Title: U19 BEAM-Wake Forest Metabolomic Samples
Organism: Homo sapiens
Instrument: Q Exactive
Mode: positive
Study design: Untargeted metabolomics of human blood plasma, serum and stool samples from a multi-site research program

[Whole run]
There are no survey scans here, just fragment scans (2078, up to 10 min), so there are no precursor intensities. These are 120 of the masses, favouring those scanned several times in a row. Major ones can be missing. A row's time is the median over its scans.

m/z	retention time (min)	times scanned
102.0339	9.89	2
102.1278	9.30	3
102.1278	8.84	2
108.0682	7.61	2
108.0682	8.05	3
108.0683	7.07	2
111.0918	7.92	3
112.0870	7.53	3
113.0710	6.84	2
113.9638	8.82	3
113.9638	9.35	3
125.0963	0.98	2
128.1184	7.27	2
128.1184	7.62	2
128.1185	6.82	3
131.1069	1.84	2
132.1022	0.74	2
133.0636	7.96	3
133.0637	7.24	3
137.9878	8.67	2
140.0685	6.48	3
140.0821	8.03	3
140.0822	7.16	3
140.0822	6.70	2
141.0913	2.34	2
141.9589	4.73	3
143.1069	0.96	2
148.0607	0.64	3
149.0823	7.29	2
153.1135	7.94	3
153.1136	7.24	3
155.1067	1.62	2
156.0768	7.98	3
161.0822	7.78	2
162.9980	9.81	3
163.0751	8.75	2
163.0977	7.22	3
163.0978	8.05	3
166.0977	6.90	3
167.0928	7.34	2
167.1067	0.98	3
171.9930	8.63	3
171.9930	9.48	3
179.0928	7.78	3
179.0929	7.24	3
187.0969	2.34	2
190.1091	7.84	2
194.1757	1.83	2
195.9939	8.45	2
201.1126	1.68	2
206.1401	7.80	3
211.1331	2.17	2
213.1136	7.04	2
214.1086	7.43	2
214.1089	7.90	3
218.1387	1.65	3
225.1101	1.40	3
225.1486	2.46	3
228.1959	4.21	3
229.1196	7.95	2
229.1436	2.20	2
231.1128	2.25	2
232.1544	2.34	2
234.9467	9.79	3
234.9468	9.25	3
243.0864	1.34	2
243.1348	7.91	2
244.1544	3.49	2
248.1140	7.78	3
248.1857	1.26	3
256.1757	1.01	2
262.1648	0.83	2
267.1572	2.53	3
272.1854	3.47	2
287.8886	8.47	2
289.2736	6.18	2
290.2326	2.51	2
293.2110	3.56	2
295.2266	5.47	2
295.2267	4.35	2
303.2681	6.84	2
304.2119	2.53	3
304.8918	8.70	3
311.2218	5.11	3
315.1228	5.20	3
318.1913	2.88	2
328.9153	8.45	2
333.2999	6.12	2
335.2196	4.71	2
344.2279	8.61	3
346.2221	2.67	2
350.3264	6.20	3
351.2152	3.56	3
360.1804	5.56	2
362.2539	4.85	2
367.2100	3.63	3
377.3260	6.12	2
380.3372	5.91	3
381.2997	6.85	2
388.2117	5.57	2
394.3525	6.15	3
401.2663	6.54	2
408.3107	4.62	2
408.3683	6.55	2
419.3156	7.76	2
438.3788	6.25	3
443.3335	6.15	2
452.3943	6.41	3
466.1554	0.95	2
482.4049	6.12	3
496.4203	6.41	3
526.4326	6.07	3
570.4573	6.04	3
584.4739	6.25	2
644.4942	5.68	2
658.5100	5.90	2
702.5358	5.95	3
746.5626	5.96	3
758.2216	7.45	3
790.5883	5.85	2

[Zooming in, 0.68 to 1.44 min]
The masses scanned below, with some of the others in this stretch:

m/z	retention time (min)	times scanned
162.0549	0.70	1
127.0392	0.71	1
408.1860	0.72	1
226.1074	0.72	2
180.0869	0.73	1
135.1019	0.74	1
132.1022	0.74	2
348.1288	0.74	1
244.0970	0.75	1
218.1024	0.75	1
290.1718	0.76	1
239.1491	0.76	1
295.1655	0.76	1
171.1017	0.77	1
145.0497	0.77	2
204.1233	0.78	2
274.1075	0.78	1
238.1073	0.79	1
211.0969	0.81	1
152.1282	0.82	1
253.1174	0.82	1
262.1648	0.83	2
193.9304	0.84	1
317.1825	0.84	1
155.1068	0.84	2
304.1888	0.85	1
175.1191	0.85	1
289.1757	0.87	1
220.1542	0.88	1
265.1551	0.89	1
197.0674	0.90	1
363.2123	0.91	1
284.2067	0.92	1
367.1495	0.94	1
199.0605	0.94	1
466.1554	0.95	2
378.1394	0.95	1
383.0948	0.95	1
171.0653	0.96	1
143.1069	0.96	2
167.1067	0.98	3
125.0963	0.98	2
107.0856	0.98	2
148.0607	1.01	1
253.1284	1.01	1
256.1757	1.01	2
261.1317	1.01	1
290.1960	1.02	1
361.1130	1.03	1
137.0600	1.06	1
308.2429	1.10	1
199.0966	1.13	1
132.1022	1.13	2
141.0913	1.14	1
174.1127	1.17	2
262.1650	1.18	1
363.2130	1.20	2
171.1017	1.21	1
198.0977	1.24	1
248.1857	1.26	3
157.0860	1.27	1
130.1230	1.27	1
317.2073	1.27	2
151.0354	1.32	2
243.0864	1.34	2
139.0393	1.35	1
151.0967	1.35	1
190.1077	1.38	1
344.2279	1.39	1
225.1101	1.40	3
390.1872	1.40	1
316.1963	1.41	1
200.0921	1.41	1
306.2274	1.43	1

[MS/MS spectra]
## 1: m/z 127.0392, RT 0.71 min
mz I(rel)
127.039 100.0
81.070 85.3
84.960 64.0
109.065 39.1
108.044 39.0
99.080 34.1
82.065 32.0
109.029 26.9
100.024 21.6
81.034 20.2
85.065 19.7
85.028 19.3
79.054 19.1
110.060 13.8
Precursor loses H2O to 109.029, C2H2O to 85.028, CH2O2 to 81.034. Small ions: 109.029 C6H5O2+, 85.028 C4H5O2+, 81.034 C5H5O+, 79.054 C6H7+.

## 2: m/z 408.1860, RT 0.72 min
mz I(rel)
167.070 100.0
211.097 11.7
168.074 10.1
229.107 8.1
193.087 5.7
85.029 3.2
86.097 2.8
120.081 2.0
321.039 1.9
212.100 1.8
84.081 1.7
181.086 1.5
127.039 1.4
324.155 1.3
Tentatively COc1cc(CC(O)CO)cc(OC)c1OC1OC(CO)C(O)C(O)C1O or a related isomer (C17H26O10, [M+NH4]+).
Annotated peaks: 167.070 C9H11O3+ | 193.087 C11H13O3+ | 211.097 C11H15O4+ | 229.107 C11H17O5+

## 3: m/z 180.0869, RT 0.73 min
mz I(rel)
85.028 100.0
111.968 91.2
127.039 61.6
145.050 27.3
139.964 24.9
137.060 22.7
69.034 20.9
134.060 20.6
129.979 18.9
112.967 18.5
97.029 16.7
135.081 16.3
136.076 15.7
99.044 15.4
Ion C6H14NO5+, likely [M+NH4]+ of C6H10O5; structure open.

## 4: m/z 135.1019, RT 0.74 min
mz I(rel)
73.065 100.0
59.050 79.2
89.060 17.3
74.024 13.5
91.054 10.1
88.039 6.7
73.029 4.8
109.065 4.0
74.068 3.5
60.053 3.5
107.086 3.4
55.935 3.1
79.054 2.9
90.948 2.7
Tentatively 2-(2-Ethoxyethoxy)ethanol, CCOCCOCCO or a related isomer (C6H14O3, [M+H]+). Class: Organooxygen compounds.
Chance of each structure for C6H14O3 [M+H]+: 0.45 2-(2-Ethoxyethoxy)ethanol, CCOCCOCCO | 0.55 something else
Annotated peaks: 59.050 C3H7O+ | 73.029 C3H5O2+ | 73.065 C4H9O+ | 89.060 C4H9O2+

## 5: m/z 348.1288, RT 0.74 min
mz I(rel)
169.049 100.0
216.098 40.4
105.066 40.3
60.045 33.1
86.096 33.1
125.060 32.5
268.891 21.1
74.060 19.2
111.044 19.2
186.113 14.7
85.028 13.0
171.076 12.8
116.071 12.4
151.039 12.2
Best ion formula, uncertain: C14H22NO9+.
Annotated peaks: 85.028 C4H5O2+ | 111.044 C6H7O2+ | 125.060 C7H9O2+ | 151.039 C8H7O3+ | 169.049 C8H9O4+ | 186.113 C9H16NO3+

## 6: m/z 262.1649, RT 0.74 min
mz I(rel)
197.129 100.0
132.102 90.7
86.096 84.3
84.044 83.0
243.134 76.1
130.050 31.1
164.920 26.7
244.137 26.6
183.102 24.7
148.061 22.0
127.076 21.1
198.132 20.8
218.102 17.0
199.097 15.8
The ion is C12H24NO5+. A better scan would help confirm this.
Annotated peaks: 127.076 C7H11O2+ | 183.102 C10H15O3+ | 199.097 C10H15O4+ | 218.102 C9H16NO5+

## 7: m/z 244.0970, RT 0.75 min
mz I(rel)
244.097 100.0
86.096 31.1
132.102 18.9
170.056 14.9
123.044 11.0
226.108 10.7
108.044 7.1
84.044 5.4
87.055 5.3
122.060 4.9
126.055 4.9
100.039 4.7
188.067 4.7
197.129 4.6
Ion C14H14NO3+, likely [M+H]+ of C14H13NO3; structure open.

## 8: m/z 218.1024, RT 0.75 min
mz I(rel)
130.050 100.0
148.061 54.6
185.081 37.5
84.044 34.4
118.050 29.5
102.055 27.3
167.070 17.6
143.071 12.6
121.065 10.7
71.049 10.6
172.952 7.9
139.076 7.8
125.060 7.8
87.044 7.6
Tentatively 2-(butanoylamino)pentanedioic acid, CCCC(=O)NC(CCC(=O)O)C(=O)O or a related isomer (C9H15NO5, [M+H]+). Class: Carboxylic acids and derivatives.
Chance of each structure for C9H15NO5 [M+H]+: 0.27 2-(butanoylamino)pentanedioic acid, CCCC(=O)NC(CCC(=O)O)C(=O)O | 0.73 something else
Annotated peaks: 71.049 C4H7O+ | 84.044 C4H6NO+ | 87.044 C4H7O2+ | 102.055 C4H8NO2+ | 118.050 C4H8NO3+ | 121.065 C8H9O+ | 125.060 C7H9O2+ | 130.050 C5H8NO3+ | 139.076 C8H11O2+ | 143.071 C7H11O3+ | 148.061 C5H10NO4+

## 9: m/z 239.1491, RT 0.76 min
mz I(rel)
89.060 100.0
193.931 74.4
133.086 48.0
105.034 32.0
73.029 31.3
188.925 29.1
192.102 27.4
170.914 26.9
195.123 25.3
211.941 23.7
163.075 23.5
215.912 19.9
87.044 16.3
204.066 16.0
Tentatively pentaethylene glycol, OCCOCCOCCOCCOCCO or a related isomer (C10H22O6, [M+H]+).

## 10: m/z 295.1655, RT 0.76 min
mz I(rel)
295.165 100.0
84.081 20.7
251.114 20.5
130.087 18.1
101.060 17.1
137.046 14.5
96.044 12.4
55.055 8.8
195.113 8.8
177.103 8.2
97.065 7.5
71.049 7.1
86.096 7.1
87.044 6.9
Ion C15H23N2O4+, likely [M+H]+ of C15H22N2O4; structure open. A better scan would help confirm this.
Annotated peaks: 55.055 C4H7+ | 71.049 C4H7O+ | 84.081 C5H10N+ | 86.096 C5H12N+ | 87.044 C4H7O2+ | 96.044 C5H6NO+ | 97.065 C6H9O+ | 101.060 C5H9O2+ | 130.087 C6H12NO2+ | 177.103 C10H13N2O+ | 195.113 C10H15N2O2+ | 295.165 precursor

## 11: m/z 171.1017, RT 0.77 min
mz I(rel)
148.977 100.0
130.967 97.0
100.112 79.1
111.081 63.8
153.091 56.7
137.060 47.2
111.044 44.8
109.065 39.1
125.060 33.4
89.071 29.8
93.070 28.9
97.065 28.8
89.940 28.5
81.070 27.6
Ion C9H15O3+, likely [M+H]+ of C9H14O3; structure open.

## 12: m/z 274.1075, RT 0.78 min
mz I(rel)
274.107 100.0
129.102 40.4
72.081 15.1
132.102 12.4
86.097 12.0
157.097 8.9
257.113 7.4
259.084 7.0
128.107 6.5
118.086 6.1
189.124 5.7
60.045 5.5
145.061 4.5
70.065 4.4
Small ions: 157.097 C7H13N2O2+, 132.102 C6H14NO2+, 129.102 C6H13N2O+, 118.086 C5H12NO2+, 86.097 C5H12N+, 72.081 C4H10N+, 70.065 C4H8N+, 60.045 C2H6NO+.

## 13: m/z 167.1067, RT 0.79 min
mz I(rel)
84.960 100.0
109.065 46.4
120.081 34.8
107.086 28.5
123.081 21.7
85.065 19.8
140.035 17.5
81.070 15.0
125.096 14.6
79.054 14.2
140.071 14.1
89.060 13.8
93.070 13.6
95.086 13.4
Precursor loses C2H2O to 125.096, C2H4O2 to 107.086, C6H6 to 89.060. Small ions: 125.096 C8H13O+, 123.081 C8H11O+, 120.081 C8H10N+, 109.065 C7H9O+, 107.086 C8H11+, 95.086 C7H11+, 93.070 C7H9+, 89.060 C4H9O2+, 85.065 C5H9O+, 81.070 C6H9+, 79.054 C6H7+.

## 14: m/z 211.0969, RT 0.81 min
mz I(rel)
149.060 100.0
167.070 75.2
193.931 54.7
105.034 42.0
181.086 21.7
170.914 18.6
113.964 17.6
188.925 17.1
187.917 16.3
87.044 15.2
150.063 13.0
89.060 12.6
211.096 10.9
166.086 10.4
Ion C11H15O4+, likely [M+H]+ of C11H14O4; structure open.
Annotated peaks: 87.044 C4H7O2+ | 89.060 C4H9O2+ | 105.034 C7H5O+ | 149.060 C9H9O2+ | 167.070 C9H11O3+ | 181.086 C10H13O3+ | 211.096 precursor

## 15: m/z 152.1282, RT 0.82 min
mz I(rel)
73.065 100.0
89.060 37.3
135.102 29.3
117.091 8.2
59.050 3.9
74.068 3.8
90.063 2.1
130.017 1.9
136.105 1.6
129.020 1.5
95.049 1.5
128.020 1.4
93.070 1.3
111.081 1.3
Elutes with scan 4, and together they fit one molecule, C6H14O3, as [M+H]+ there and [M+NH4]+ here. Likely 2-(2-Ethoxyethoxy)ethanol, CCOCCOCCO (C6H14O3, [M+NH4]+). Class: Organooxygen compounds.
Chance of each structure for C6H14O3 [M+NH4]+: 0.80 2-(2-Ethoxyethoxy)ethanol, CCOCCOCCO | 0.20 something else
Annotated peaks: 73.065 C4H9O+ | 89.060 C4H9O2+ | 117.091 C6H13O2+ | 135.102 C6H15O3+

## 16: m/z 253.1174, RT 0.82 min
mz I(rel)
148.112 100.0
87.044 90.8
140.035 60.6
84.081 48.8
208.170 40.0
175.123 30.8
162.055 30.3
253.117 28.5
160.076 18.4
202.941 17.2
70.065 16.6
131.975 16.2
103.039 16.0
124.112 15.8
Best ion formula, uncertain: C12H17N2O4+. A better scan would help confirm this.
Annotated peaks: 70.065 C4H8N+ | 84.081 C5H10N+ | 87.044 C4H7O2+ | 103.039 C4H7O3+ | 124.112 C8H14N+ | 140.035 C6H6NO3+ | 148.112 C10H14N+ | 160.076 C10H10NO+ | 162.055 C9H8NO2+ | 175.123 C11H15N2+ | 253.117 precursor

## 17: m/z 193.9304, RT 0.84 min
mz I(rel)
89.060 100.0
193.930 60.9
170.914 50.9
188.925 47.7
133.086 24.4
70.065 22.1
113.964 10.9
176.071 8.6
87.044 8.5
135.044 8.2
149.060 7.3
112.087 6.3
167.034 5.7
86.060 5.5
Precursor loses HPO3 to 113.964.

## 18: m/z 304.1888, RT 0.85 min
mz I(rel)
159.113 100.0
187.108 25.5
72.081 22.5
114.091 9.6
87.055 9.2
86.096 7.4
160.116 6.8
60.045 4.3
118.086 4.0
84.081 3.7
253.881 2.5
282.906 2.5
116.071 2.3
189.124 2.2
Small ions: 114.091 C6H12NO+, 87.055 C3H7N2O+, 86.096 C5H12N+, 72.081 C4H10N+.

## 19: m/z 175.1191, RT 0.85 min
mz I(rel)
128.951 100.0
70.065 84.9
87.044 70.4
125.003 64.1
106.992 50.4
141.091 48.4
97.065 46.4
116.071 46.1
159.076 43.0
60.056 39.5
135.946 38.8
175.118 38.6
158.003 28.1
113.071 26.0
The ion is C6H15N4O2+. A better scan would help confirm this.

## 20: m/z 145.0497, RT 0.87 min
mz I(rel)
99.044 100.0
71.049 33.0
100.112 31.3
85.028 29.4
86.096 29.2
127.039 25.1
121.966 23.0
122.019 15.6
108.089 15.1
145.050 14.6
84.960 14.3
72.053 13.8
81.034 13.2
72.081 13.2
Precursor loses H2O to 127.039, CH2O2 to 99.044, C2H4O2 to 85.028, C2H2O3 to 71.049. Small ions: 127.039 C6H7O3+, 99.044 C5H7O2+, 85.028 C4H5O2+, 81.034 C5H5O+, 71.049 C4H7O+.

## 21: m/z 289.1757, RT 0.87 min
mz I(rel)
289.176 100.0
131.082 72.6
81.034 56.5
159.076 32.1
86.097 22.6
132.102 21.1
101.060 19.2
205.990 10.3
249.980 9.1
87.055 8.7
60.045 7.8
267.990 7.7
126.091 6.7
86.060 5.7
Best ion formula, uncertain: C13H25N2O5+. A better scan would help confirm this.
Annotated peaks: 60.045 C2H6NO+ | 81.034 C5H5O+ | 86.060 C4H8NO+ | 86.097 C5H12N+ | 87.055 C3H7N2O+ | 101.060 C5H9O2+ | 126.091 C7H12NO+ | 131.082 C5H11N2O2+ | 132.102 C6H14NO2+ | 159.076 C6H11N2O3+ | 289.176 precursor

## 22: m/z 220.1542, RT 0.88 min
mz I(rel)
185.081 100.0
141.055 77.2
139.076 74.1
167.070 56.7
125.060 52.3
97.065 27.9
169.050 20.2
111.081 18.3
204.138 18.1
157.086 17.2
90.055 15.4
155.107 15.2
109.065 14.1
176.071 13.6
Ion C10H22NO4+, likely [M+NH4]+ of C10H18O4; structure open.
Annotated peaks: 97.065 C6H9O+ | 109.065 C7H9O+ | 111.081 C7H11O+ | 125.060 C7H9O2+ | 139.076 C8H11O2+ | 155.107 C9H15O2+ | 157.086 C8H13O3+

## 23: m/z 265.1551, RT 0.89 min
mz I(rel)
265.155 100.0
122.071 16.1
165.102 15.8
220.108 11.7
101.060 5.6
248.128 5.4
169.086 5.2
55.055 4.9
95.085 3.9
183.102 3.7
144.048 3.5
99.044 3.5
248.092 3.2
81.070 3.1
Best ion formula, uncertain: C14H21N2O3+. A better scan would help confirm this.
Annotated peaks: 55.055 C4H7+ | 81.070 C6H9+ | 95.085 C7H11+ | 99.044 C5H7O2+ | 101.060 C5H9O2+ | 165.102 C9H13N2O+ | 169.086 C9H13O3+ | 183.102 C10H15O3+ | 248.128 C14H18NO3+ | 265.155 precursor

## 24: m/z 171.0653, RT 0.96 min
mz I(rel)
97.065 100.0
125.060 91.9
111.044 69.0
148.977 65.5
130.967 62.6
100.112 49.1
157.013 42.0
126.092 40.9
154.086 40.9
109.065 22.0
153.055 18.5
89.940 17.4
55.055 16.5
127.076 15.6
Ion C8H11O4+, likely [M+H]+ of C8H10O4; structure open.

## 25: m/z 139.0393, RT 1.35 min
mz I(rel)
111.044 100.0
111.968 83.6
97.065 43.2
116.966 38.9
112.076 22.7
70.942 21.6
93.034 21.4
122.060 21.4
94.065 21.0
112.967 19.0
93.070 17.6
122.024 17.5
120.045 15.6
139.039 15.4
Ion C7H7O3+, likely [M+H]+ of C7H6O3; structure open. Some main peaks are unassigned, so the spectrum may be mixed.

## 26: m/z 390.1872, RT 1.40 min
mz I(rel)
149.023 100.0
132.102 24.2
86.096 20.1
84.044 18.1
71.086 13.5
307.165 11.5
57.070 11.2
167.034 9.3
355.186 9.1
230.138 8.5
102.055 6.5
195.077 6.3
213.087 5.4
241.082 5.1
Tentatively Glu-Glu-Ile, CCC(C)C(NC(=O)C(CCC(=O)O)NC(=O)C(N)CCC(=O)O)C(=O)O or a related isomer (C16H27N3O8, [M+H]+). Class: Polypeptides.
Annotated peaks: 57.070 C4H9+ | 71.086 C5H11+ | 84.044 C4H6NO+ | 86.096 C5H12N+ | 102.055 C4H8NO2+ | 132.102 C6H14NO2+ | 149.023 C8H5O3+ | 167.034 C8H7O4+ | 195.077 C9H11N2O3+ | 213.087 C9H13N2O4+ | 230.138 C11H20NO4+ | 241.082 C10H13N2O5+

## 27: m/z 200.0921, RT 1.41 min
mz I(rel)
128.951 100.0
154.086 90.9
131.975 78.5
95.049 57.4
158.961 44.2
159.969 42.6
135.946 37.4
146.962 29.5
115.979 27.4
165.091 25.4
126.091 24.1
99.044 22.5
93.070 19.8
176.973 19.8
Precursor loses CH2O2 to 154.086, C2H2O3 to 126.091. Small ions: 154.086 C8H12NO2+, 126.091 C7H12NO+, 99.044 C5H7O2+, 95.049 C6H7O+, 93.070 C7H9+.

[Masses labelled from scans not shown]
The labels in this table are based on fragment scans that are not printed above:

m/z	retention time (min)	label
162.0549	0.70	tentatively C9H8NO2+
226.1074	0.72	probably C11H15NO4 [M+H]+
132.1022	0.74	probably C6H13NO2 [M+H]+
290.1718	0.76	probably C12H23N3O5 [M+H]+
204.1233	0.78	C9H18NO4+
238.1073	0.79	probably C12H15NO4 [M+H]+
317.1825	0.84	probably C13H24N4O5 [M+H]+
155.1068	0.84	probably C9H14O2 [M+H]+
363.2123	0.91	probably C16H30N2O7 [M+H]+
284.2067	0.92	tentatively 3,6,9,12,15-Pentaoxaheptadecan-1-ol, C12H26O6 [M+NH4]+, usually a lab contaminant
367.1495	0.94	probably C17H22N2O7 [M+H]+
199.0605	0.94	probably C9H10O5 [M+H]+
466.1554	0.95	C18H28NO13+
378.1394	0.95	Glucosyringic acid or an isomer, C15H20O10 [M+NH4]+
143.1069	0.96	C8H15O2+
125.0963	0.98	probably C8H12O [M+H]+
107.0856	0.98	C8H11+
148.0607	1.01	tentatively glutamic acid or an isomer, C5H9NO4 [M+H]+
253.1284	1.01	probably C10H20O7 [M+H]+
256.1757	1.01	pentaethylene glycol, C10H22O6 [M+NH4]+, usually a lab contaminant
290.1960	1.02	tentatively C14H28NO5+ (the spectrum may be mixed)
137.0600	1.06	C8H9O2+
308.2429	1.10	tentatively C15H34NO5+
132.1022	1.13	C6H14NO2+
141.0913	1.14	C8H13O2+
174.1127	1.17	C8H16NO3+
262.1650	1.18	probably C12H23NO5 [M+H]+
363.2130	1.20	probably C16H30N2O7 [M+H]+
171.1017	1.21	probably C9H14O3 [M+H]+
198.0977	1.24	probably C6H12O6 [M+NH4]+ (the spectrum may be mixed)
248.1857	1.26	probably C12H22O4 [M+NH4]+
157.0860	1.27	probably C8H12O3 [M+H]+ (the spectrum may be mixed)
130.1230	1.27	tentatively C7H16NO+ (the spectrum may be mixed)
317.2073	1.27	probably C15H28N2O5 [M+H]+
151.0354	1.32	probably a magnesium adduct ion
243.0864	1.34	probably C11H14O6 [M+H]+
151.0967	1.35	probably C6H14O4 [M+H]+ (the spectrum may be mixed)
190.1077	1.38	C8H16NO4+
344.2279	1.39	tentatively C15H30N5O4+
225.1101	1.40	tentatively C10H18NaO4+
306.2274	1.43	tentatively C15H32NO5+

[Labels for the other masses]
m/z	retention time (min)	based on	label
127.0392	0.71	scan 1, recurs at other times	not assigned (perhaps background, or a peak's tail)
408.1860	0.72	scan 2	tentatively COc1cc(CC(O)CO)cc(OC)c1OC1OC(CO)C(O)C(O)C1O or an isomer, C17H26O10 [M+NH4]+
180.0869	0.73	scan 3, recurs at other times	probably C6H10O5 [M+NH4]+ (perhaps background, or a peak's tail)
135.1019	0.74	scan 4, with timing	probably [M+H]+ of the molecule that gives 152.1282 (likely 2-(2-Ethoxyethoxy)ethanol), usually a lab contaminant
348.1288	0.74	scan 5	tentatively C14H22NO9+
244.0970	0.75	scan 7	probably C14H13NO3 [M+H]+
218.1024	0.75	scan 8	tentatively 2-(butanoylamino)pentanedioic acid or an isomer, C9H15NO5 [M+H]+
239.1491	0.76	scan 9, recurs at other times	tentatively pentaethylene glycol or an isomer, C10H22O6 [M+H]+, usually a lab contaminant (perhaps background, or a peak's tail)
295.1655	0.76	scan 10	probably C15H22N2O4 [M+H]+
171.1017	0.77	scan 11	probably C9H14O3 [M+H]+
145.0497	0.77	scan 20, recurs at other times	not assigned (perhaps background, or a peak's tail)
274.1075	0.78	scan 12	not assigned
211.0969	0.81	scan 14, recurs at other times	probably C11H14O4 [M+H]+ (perhaps background, or a peak's tail)
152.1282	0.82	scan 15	likely 2-(2-Ethoxyethoxy)ethanol, C6H14O3 [M+NH4]+, usually a lab contaminant
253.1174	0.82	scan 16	tentatively C12H17N2O4+
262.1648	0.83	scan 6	probably C12H24NO5+
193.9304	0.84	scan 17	not assigned
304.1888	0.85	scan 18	not assigned
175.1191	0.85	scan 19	probably C6H15N4O2+
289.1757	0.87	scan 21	tentatively C13H25N2O5+
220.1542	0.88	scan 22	probably C10H18O4 [M+NH4]+
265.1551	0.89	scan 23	tentatively C14H21N2O3+
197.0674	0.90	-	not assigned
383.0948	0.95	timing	probably [M+Na]+ of the molecule that gives 378.1394 (Glucosyringic acid or an isomer)
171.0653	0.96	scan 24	probably C8H10O4 [M+H]+
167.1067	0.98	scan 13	not assigned
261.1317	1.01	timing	probably [M+Na]+ of the molecule that gives 256.1757 (pentaethylene glycol), usually a lab contaminant
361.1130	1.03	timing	probably [M+H]+ of the molecule that gives 378.1394 (Glucosyringic acid or an isomer)
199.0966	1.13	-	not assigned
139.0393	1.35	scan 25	probably C7H6O3 [M+H]+ (the spectrum may be mixed)
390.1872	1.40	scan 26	tentatively Glu-Glu-Ile or an isomer, C16H27N3O8 [M+H]+
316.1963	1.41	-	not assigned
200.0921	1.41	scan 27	not assigned

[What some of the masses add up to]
- At 0.82 min, 2 masses probably come from one molecule, likely 2-(2-Ethoxyethoxy)ethanol (C6H14O3), usually a lab contaminant: 152.1282 [M+NH4]+ and 135.1019 [M+H]+.
- At 0.95 min, 3 masses probably come from one molecule, Glucosyringic acid or an isomer (C15H20O10): 378.1394 [M+NH4]+, 361.1130 [M+H]+ and 383.0948 [M+Na]+.
- At 1.01 min, 2 masses probably come from one molecule, pentaethylene glycol (C10H22O6), usually a lab contaminant: 256.1757 [M+NH4]+ and 261.1317 [M+Na]+.